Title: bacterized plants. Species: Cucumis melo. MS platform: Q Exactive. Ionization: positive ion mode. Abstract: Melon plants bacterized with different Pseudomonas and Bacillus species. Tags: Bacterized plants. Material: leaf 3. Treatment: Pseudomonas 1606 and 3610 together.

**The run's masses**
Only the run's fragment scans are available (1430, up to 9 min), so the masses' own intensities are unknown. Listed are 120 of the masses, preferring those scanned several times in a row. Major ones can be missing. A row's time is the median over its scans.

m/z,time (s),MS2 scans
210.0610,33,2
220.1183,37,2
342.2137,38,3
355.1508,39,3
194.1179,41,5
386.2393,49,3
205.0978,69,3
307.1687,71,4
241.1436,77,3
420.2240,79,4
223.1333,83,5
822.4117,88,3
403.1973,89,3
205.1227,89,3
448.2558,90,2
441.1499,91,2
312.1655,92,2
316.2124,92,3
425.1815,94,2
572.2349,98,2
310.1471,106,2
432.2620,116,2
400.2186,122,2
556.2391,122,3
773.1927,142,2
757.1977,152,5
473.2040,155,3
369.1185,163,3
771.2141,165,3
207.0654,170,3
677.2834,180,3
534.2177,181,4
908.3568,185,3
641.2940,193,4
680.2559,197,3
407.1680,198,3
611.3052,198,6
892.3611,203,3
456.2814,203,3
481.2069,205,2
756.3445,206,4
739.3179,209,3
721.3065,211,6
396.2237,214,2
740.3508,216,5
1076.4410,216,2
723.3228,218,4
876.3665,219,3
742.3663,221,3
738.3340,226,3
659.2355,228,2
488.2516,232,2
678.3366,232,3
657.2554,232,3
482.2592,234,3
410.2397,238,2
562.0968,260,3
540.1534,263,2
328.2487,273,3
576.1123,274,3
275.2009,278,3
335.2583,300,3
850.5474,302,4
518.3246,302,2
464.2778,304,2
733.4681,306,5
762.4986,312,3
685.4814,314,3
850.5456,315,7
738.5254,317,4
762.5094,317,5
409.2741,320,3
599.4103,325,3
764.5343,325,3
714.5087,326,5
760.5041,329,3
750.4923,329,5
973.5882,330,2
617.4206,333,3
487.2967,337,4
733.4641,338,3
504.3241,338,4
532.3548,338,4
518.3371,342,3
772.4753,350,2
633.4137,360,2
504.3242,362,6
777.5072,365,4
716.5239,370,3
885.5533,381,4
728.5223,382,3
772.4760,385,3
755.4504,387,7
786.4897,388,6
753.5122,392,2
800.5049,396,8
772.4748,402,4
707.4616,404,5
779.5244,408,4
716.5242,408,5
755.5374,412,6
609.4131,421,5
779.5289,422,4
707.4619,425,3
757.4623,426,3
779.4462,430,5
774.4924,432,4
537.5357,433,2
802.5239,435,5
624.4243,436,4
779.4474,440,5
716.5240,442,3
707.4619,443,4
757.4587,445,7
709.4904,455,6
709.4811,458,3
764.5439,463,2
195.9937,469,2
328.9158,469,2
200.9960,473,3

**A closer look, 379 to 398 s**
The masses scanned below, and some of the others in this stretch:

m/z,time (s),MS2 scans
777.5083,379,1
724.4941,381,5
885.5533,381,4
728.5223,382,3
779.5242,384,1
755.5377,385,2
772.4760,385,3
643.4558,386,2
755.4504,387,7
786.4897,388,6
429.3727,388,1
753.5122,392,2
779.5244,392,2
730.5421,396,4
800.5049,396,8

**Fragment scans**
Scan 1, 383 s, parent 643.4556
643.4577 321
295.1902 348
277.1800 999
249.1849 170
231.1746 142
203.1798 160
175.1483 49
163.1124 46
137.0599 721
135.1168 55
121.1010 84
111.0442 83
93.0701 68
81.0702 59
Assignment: Tentative composition C37H64NaO7+. This ion alone may not settle the call.
Peak formulas, by exact mass: m/z 643.4577 precursor; m/z 295.1902 C17H27O4+; m/z 277.1800 C17H25O3+; m/z 249.1849 C16H25O2+; m/z 231.1746 C16H23O+; m/z 203.1798 C15H23+; m/z 175.1483 C13H19+; m/z 163.1124 C11H15O+; m/z 137.0599 C8H9O2+; m/z 135.1168 C10H15+; m/z 121.1010 C9H13+; m/z 111.0442 C6H7O2+; m/z 93.0701 C7H9+; m/z 81.0702 C6H9+

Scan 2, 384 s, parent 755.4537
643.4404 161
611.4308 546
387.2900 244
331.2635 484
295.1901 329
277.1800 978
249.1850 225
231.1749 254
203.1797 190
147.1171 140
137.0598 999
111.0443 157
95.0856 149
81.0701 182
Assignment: By mass alone: 147.1171 C11H15+, 111.0443 C6H7O2+, 95.0856 C7H11+, 81.0701 C6H9+. Candidate ion formulas, none certain: C47H63O8+ 0.42.

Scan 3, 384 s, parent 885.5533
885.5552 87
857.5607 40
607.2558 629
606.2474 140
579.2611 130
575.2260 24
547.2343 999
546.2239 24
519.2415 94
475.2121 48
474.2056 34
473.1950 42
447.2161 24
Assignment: Tentatively Pheophytin-b, C=Cc1c(C)c2cc3nc(c4c5[nH]c(cc6nc(cc1[nH]2)C(C=O)=C6CC)c(C)c5C(=O)C4C(=O)OC)C(CCC(=O)OCC=C(C)CCCC(C)CCCC(C)CCCC(C)C)C3C or a related isomer (C55H72N4O6, [M+H]+).
Peak formulas, by exact mass: m/z 885.5552 precursor; m/z 857.5607 C54H73N4O5+ (loss of CO); m/z 607.2558 C35H35N4O6+; m/z 606.2474 C35H34N4O6+•; m/z 579.2611 C34H35N4O5+; m/z 547.2343 C33H31N4O4+

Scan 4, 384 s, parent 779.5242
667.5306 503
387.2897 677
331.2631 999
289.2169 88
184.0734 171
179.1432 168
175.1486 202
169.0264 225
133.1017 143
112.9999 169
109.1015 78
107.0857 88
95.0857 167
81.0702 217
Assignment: By mass alone: 133.1017 C10H13+, 109.1015 C8H13+, 107.0857 C8H11+, 95.0857 C7H11+, 81.0702 C6H9+.

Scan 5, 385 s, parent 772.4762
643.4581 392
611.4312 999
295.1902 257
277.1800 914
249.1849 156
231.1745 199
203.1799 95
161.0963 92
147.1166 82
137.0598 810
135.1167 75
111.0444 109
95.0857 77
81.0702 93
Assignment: By mass alone: 147.1166 C11H15+, 135.1167 C10H15+, 111.0444 C6H7O2+, 95.0857 C7H11+, 81.0702 C6H9+.

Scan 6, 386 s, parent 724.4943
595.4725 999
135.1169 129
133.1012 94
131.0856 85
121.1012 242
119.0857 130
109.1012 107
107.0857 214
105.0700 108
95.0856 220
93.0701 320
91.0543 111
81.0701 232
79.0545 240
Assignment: Tentative composition C40H71NO8P+.
Peak formulas, by exact mass: m/z 135.1169 C10H15+; m/z 133.1012 C10H13+; m/z 131.0856 C10H11+; m/z 121.1012 C9H13+; m/z 119.0857 C9H11+; m/z 109.1012 C8H13+; m/z 107.0857 C8H11+; m/z 105.0700 C8H9+; m/z 95.0856 C7H11+; m/z 93.0701 C7H9+; m/z 91.0543 C7H7+; m/z 81.0701 C6H9+; m/z 79.0545 C6H7+

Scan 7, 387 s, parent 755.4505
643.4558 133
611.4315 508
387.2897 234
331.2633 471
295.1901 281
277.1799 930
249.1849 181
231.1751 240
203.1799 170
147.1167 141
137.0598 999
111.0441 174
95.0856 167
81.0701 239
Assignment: By mass alone: 147.1167 C11H15+, 111.0441 C6H7O2+, 95.0856 C7H11+, 81.0701 C6H9+. Candidate ion formulas, none certain: C40H68O11P+ 0.22.

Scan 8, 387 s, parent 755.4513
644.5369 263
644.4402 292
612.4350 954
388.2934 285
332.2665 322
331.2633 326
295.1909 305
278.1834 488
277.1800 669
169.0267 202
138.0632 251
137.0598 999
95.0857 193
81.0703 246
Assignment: By mass alone: 95.0857 C7H11+, 81.0703 C6H9+.

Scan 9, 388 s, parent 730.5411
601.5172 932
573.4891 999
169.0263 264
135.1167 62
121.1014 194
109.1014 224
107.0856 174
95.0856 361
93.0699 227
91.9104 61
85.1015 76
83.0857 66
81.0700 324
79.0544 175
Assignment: Tentative composition C40H77NO8P+.
Peak formulas, by exact mass: m/z 601.5172 C39H69O4+; m/z 573.4891 C37H65O4+; m/z 169.0263 C4H10O5P+; m/z 135.1167 C10H15+; m/z 121.1014 C9H13+; m/z 109.1014 C8H13+; m/z 107.0856 C8H11+; m/z 95.0856 C7H11+; m/z 93.0699 C7H9+; m/z 85.1015 C6H13+; m/z 83.0857 C6H11+; m/z 81.0700 C6H9+; m/z 79.0544 C6H7+

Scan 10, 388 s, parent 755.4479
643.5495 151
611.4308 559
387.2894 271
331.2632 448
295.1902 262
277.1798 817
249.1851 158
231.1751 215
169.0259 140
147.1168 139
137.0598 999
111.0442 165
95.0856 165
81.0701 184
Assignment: By mass alone: 147.1168 C11H15+, 111.0442 C6H7O2+, 95.0856 C7H11+, 81.0701 C6H9+.

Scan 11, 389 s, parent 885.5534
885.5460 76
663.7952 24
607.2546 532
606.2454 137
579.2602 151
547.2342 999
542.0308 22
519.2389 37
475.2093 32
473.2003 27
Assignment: Tentatively Pheophytin-b, C=Cc1c(C)c2cc3nc(c4c5[nH]c(cc6nc(cc1[nH]2)C(C=O)=C6CC)c(C)c5C(=O)C4C(=O)OC)C(CCC(=O)OCC=C(C)CCCC(C)CCCC(C)CCCC(C)C)C3C or a related isomer (C55H72N4O6, [M+H]+). Likely class: Tetrapyrroles and derivatives.
Peak formulas, by exact mass: m/z 885.5460 precursor; m/z 607.2546 C35H35N4O6+; m/z 606.2454 C35H34N4O6+•; m/z 579.2602 C34H35N4O5+; m/z 547.2342 C33H31N4O4+

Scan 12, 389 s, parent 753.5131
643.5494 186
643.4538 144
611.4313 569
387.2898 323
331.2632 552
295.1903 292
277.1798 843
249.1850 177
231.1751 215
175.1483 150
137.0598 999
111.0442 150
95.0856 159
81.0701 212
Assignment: By mass alone: 111.0442 C6H7O2+, 95.0856 C7H11+, 81.0701 C6H9+. Candidate ion formulas, none certain: C40H74NaO11+ 0.21.

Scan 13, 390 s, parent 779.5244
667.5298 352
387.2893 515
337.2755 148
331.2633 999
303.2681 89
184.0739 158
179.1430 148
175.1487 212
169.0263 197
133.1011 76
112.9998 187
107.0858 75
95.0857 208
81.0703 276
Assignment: By mass alone: 133.1011 C10H13+, 107.0858 C8H11+, 95.0857 C7H11+, 81.0703 C6H9+.

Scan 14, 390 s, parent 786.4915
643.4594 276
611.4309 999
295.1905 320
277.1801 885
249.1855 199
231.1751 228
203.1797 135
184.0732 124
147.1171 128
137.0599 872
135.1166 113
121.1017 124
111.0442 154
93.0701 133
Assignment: By mass alone: 147.1171 C11H15+, 135.1166 C10H15+, 121.1017 C9H13+, 111.0442 C6H7O2+, 93.0701 C7H9+.

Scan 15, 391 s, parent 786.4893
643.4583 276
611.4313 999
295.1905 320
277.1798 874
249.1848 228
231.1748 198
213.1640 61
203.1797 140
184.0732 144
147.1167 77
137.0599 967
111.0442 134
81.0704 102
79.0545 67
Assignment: By mass alone: 147.1167 C11H15+, 111.0442 C6H7O2+, 81.0704 C6H9+, 79.0545 C6H7+.

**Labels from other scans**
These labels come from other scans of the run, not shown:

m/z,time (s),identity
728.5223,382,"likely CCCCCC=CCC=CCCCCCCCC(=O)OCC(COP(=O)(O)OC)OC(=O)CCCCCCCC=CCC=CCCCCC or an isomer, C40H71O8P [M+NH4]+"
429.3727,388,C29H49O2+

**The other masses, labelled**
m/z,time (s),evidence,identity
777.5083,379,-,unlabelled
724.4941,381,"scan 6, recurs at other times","tentatively C40H71NO8P+ (perhaps background, or a peak's tail)"
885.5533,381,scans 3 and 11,"tentatively Pheophytin-b or an isomer, C55H72N4O6 [M+H]+"
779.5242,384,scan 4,unlabelled
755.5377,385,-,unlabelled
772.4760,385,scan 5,unlabelled
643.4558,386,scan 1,tentatively C37H64NaO7+
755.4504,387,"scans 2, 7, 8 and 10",unlabelled
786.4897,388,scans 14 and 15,unlabelled
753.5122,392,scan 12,unlabelled
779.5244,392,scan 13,unlabelled
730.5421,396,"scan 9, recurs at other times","tentatively C40H77NO8P+ (perhaps background, or a peak's tail)"
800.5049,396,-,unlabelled